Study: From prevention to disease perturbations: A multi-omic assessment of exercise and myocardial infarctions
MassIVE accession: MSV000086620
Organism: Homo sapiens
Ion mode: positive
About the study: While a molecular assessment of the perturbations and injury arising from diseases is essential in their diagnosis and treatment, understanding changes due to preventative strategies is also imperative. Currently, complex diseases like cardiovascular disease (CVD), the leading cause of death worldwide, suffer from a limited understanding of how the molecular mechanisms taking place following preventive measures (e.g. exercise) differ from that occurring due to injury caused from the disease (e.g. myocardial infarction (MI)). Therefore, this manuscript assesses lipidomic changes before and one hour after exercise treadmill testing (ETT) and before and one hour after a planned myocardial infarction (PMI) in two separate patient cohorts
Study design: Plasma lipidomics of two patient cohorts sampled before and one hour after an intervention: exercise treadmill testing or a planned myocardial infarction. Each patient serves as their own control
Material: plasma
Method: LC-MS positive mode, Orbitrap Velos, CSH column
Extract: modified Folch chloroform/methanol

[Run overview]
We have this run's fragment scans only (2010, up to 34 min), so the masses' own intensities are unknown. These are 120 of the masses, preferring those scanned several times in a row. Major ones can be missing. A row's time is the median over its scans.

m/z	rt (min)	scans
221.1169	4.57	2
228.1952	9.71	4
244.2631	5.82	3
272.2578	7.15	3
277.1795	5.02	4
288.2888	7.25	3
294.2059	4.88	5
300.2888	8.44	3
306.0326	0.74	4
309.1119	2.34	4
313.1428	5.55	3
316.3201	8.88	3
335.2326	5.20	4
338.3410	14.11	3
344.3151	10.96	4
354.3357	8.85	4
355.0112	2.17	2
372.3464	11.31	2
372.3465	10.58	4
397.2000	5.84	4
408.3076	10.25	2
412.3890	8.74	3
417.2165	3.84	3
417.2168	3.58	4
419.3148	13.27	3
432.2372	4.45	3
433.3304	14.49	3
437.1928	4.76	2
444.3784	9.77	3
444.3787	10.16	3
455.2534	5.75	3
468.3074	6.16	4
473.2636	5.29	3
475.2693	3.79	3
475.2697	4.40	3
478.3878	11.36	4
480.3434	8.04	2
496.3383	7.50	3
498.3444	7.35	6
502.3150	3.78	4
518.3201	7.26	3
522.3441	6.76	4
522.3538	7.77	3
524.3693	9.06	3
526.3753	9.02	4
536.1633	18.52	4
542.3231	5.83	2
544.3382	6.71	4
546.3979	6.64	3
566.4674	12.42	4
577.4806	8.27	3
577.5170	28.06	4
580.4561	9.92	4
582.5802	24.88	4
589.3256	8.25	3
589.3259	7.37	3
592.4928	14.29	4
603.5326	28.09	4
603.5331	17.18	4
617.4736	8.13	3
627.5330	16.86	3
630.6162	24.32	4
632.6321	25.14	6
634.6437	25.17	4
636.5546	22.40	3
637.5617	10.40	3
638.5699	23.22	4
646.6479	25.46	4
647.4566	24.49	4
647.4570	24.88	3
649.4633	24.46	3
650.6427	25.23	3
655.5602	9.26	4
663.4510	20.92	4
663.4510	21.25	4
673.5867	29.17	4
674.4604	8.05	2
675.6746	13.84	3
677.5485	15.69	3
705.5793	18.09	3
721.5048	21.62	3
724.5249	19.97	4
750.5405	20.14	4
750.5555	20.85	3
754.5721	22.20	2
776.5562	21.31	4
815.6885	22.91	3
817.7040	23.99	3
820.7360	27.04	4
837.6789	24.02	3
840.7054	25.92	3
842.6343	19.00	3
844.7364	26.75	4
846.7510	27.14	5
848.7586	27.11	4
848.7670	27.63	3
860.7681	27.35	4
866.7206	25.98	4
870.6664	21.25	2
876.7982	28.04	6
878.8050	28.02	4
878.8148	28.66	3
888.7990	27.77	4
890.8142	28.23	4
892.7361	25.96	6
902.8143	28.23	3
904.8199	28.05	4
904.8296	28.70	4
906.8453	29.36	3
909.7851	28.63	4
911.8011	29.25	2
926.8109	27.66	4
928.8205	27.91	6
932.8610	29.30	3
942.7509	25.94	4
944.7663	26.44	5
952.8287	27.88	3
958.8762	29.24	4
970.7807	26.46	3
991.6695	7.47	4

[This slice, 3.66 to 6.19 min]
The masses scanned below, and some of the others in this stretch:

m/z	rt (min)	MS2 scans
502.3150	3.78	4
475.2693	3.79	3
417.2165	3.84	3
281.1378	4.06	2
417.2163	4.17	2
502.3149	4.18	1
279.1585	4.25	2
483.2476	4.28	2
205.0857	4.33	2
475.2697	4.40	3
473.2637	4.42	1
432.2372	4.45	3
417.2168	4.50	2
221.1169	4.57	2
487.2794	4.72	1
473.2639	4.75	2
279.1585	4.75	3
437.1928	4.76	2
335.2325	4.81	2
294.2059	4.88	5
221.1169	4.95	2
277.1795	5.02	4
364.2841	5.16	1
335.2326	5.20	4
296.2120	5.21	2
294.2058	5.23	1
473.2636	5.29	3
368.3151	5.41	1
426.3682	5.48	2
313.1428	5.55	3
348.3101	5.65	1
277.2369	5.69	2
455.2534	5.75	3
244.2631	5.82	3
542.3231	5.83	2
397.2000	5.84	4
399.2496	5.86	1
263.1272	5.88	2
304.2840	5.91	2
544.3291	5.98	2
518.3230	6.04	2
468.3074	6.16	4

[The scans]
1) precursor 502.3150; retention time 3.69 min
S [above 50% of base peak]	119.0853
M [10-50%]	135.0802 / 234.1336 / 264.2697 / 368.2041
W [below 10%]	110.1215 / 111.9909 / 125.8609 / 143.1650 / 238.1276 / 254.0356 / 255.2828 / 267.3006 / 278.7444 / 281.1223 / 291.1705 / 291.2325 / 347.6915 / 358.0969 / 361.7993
Small ions: 135.0802 C9H11O+, 119.0853 C9H11+. Candidate ion formulas, none certain: C29H44NO6+ 0.30. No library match.

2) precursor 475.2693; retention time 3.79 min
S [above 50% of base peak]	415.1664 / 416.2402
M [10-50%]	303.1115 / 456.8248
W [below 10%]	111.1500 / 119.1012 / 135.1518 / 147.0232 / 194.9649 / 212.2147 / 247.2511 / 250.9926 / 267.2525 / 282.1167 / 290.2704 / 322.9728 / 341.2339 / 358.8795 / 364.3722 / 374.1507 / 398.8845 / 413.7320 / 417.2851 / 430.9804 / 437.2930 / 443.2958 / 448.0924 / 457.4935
Best ion formula, uncertain: C28H35N4O3+. This scan alone may not settle the call. Much of the strong signal is not assigned to this ion.

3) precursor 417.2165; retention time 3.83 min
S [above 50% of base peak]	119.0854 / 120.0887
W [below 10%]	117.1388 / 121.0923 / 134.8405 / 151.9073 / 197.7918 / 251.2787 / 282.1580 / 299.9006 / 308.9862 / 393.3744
Small ions: 119.0854 C9H11+. Candidate ion formulas, none certain: C26H29N2O3+ 0.69. Top candidate: [M+H]+ of C26H28N2O3. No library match.

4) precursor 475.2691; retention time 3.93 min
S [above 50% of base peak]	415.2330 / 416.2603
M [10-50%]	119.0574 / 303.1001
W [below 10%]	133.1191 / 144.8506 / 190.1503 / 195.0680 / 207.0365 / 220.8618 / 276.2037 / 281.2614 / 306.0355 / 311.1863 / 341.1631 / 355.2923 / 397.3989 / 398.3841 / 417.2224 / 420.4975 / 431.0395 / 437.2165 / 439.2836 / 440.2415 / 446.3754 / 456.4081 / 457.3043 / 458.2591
Best ion formula, uncertain: C28H35N4O3+. This scan alone may not settle the call.

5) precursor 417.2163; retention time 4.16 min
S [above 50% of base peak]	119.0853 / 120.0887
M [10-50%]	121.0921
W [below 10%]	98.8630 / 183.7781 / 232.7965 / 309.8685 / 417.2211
Small ions: 119.0853 C9H11+. Candidate ion formulas, none certain: C26H29N2O3+ 0.66. Top candidate: [M+H]+ of C26H28N2O3. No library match.

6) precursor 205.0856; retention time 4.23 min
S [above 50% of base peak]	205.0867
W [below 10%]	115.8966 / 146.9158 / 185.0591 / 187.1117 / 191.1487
Best ion formula, uncertain: C12H13O3+. This scan alone may not settle the call.

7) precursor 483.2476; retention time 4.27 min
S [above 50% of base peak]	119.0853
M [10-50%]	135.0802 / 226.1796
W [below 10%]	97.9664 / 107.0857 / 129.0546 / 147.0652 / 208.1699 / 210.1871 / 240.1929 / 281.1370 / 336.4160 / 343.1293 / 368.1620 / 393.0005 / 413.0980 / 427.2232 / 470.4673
Candidate ion formulas, none certain: C27H35N2O6+ 0.76. Top candidate: [M+H]+ of C27H34N2O6. Under C27H35N2O6+: peaks explained: 226.1796 C13H24NO2+, 147.0652 C6H11O4+, 135.0802 C9H11O+, 119.0853 C9H11+. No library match.

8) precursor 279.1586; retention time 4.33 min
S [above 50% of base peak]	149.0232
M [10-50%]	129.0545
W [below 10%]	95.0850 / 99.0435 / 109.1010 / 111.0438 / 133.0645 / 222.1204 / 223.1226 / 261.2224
Likely formula C16H22O4 ([M+H]+, ion C16H23O4+). Confidence 0.97.
Peaks: 129.0545: C6H9O3+ (C10H14O lost); 133.0645: C9H9O+ (C7H14O3 lost); 149.0232: C8H5O3+ (C8H18O lost)

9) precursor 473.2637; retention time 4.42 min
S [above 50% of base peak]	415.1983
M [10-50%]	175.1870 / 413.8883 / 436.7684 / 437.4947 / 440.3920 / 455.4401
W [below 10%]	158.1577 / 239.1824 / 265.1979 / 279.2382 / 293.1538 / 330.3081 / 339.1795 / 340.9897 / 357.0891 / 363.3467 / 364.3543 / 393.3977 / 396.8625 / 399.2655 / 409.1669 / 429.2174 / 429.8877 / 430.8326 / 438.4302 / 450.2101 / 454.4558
Best ion formula, uncertain: C26H37N2O6+. This scan alone may not settle the call. Confidence 0.72.
Peaks: 339.1795: C18H27O6+ (C8H10N2 lost); 415.1983: C23H29NO6+•

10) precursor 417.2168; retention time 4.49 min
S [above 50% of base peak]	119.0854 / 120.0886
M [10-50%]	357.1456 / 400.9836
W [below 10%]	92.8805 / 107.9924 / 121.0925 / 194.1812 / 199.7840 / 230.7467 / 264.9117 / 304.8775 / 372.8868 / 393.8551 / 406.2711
Small ions: 119.0854 C9H11+. Candidate ion formulas, none certain: C26H29N2O3+ 0.15. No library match.

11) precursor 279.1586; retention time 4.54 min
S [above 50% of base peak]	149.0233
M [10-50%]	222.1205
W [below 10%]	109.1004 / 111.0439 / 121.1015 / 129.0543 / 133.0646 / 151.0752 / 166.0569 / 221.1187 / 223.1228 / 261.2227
Likely formula C16H22O4 ([M+H]+, ion C16H23O4+). Confidence 0.89.
Peaks: 149.0233: C8H5O3+ (C8H18O lost)
Ranked candidates for C16H22O4 [M+H]+: Dibutyl phthalate, CCCCOC(=O)c1ccccc1C(=O)OCCCC (14%); Diisobutyl phthalate, CC(C)COC(=O)c1ccccc1C(=O)OCC(C)C (6%); Octyl hydrogen phthalate, CCCCCCCCOC(=O)c1ccccc1C(=O)O (4%); something else (76%)

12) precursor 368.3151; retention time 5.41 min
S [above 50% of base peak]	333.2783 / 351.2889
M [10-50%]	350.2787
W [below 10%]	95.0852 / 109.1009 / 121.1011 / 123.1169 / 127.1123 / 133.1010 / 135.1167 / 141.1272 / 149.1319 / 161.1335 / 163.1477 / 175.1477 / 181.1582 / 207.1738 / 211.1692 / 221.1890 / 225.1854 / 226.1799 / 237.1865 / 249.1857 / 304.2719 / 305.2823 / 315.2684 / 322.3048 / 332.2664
Likely formula C22H38O3 ([M+NH4]+, ion C22H42NO3+). Confidence 0.99.
Peaks: 305.2823: C21H37O+ (CH5NO2 lost); 315.2684: C22H35O+ (2 H2O + NH3 lost); 333.2783: C22H37O2+ (H2O + NH3 lost); 351.2889: C22H39O3+ (NH3 lost)
Ranked candidates for C22H38O3 [M+NH4]+: 3,4-Dimethyl-5-pentyl-2-furanundecanoic acid, CCCCCc1oc(CCCCCCCCCCC(=O)O)c(C)c1C (21%); 11-(5-heptylfuran-2-yl)undecanoic acid, CCCCCCCc1ccc(CCCCCCCCCCC(=O)O)o1 (3%); 11-(5-hexyl-4-methylfuran-2-yl)undecanoic acid, CCCCCCc1oc(CCCCCCCCCCC(=O)O)cc1C (3%); something else (73%)

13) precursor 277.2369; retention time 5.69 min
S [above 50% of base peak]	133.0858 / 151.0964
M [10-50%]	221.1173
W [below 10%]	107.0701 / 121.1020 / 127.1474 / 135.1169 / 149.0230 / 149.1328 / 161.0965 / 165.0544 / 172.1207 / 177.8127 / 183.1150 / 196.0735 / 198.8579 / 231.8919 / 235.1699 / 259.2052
Likely formula C15H32O4 ([M+H]+, ion C15H33O4+). Confidence 0.94. Likely class: Organooxygen compounds.
Peaks: 107.0701: C4H11O3+ (C11H22O lost); 151.0964: C6H15O4+ (C9H18 lost)
Ranked candidates for C15H32O4 [M+H]+: 2-[2-(2-nonoxyethoxy)ethoxy]ethanol, CCCCCCCCCOCCOCCOCCO (38%); something else (62%)

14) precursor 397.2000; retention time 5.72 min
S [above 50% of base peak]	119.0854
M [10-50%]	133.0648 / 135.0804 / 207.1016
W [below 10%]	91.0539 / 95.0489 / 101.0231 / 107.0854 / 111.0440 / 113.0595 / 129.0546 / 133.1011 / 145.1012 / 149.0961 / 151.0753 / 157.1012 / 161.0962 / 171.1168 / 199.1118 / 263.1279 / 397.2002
Best ion formula, uncertain: C24H29O5+. Confidence 0.58.
Peaks: 101.0231: C4H5O3+; 107.0854: C8H11+; 119.0854: C9H11+; 133.0648: C9H9O+; 135.0804: C9H11O+; 199.1118: C14H15O+ (C10H14O4 lost); 207.1016: C12H15O3+ (C12H14O2 lost); 397.2002: C24H29O5+ (precursor)

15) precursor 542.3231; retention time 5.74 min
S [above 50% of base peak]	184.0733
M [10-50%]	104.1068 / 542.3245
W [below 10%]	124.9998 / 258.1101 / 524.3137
Level 3: LPC 20:5 | C28H48NO7P | [M+H]+.
Peaks: 104.1068: C5H14NO+; 184.0733: C5H15NO4P+; 524.3137: C28H47NO6P+ (H2O lost); 542.3245: C28H49NO7P+ (precursor)

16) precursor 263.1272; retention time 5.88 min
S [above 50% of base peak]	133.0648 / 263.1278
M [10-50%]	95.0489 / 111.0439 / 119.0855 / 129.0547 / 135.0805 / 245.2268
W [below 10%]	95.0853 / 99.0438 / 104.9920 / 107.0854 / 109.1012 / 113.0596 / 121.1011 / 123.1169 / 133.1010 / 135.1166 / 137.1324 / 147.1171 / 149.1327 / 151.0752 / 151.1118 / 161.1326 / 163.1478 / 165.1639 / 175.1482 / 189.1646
Composition C15H19O4+; not identified further. Confidence 1.00.
Peaks: 95.0489: C6H7O+ (C9H12O3 lost); 95.0853: C7H11+ (C8H8O4 lost); 99.0438: C5H7O2+ (C10H12O2 lost); 107.0854: C8H11+ (C7H8O4 lost); 109.1012: C8H13+ (C7H6O4 lost); 111.0439: C6H7O2+ (C9H12O2 lost); 113.0596: C6H9O2+ (C9H10O2 lost); 119.0855: C9H11+ (C6H8O4 lost); 121.1011: C9H13+ (C6H6O4 lost); 123.1169: C9H15+ (C6H4O4 lost); 129.0547: C6H9O3+ (C9H10O lost); 133.0648: C9H9O+ (C6H10O3 lost); 135.0805: C9H11O+ (C6H8O3 lost); 135.1166: C10H15+ (C5H4O4 lost); 147.1171: C11H15+ (C4H4O4 lost); 149.1327: C11H17+ (C4H2O4 lost); 161.1326: C12H17+ (C3H2O4 lost); 175.1482: C13H19+ (C2O4 lost); 263.1278: C15H19O4+ (precursor)

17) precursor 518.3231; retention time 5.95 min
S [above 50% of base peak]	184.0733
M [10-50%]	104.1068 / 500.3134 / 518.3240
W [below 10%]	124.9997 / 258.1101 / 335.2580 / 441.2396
LPC 18:3, C26H48NO7P, [M+H]+; lysophosphatidylcholine by its class-specific fragments. The chain is known only by its carbons and double bonds.
Peaks: 104.1068: C5H14NO+; 184.0733: C5H15NO4P+; 500.3134: C26H47NO6P+ (H2O lost); 518.3240: C26H49NO7P+ (precursor)

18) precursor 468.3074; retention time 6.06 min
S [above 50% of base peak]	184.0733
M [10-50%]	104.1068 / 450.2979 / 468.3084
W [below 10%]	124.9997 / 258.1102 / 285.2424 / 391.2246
LPC 14:0, C22H46NO7P, [M+H]+; lysophosphatidylcholine by its class-specific fragments. Branching and the place of the chain on the backbone are not determined.
Peaks: 104.1068: C5H14NO+; 184.0733: C5H15NO4P+; 285.2424: C17H33O3+ (C5H14NO4P lost); 450.2979: C22H45NO6P+ (H2O lost); 468.3084: C22H47NO7P+ (precursor)

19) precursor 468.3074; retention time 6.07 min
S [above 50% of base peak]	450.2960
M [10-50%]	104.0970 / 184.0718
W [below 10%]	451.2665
Composition C22H47NO7P+; not identified further. Confidence 0.91. Likely class: Glycerophospholipids.
Peaks: 450.2960: C22H45NO6P+ (H2O lost)

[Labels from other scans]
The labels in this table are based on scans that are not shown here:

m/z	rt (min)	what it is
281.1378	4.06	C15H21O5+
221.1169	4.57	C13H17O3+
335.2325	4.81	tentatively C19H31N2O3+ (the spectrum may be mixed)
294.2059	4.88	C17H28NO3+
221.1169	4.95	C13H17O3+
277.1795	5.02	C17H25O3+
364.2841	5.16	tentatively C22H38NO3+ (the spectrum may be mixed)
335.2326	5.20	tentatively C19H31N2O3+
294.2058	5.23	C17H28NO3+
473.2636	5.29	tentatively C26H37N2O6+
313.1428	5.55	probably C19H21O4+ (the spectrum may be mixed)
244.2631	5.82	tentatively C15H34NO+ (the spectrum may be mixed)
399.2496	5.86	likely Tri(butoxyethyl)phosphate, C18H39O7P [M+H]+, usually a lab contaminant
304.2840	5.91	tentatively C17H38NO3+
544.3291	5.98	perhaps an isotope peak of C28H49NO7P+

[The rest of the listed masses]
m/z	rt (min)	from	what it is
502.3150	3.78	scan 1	not assigned
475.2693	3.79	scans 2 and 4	tentatively C28H35N4O3+ (the spectrum may be mixed)
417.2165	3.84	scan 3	not assigned
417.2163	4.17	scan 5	not assigned
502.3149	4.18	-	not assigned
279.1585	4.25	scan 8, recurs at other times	probably C16H22O4 [M+H]+ (perhaps background, or a peak's tail)
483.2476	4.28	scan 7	not assigned
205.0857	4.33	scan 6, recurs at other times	tentatively C12H13O3+ (perhaps background, or a peak's tail)
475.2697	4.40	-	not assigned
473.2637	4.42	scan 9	tentatively C26H37N2O6+
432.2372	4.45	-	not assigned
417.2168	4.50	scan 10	not assigned
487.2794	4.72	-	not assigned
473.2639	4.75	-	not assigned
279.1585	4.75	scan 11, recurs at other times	probably C16H22O4 [M+H]+ (perhaps background, or a peak's tail)
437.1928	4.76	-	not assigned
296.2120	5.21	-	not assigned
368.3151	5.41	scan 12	probably C22H38O3 [M+NH4]+
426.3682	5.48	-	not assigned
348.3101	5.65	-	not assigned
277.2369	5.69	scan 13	probably C15H32O4 [M+H]+
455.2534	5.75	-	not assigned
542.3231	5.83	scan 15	LPC 20:5, C28H48NO7P [M+H]+
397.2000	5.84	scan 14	tentatively C24H29O5+
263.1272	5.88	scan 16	C15H19O4+
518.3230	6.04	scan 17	LPC 18:3, C26H48NO7P [M+H]+
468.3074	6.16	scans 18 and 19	LPC 14:0, C22H46NO7P [M+H]+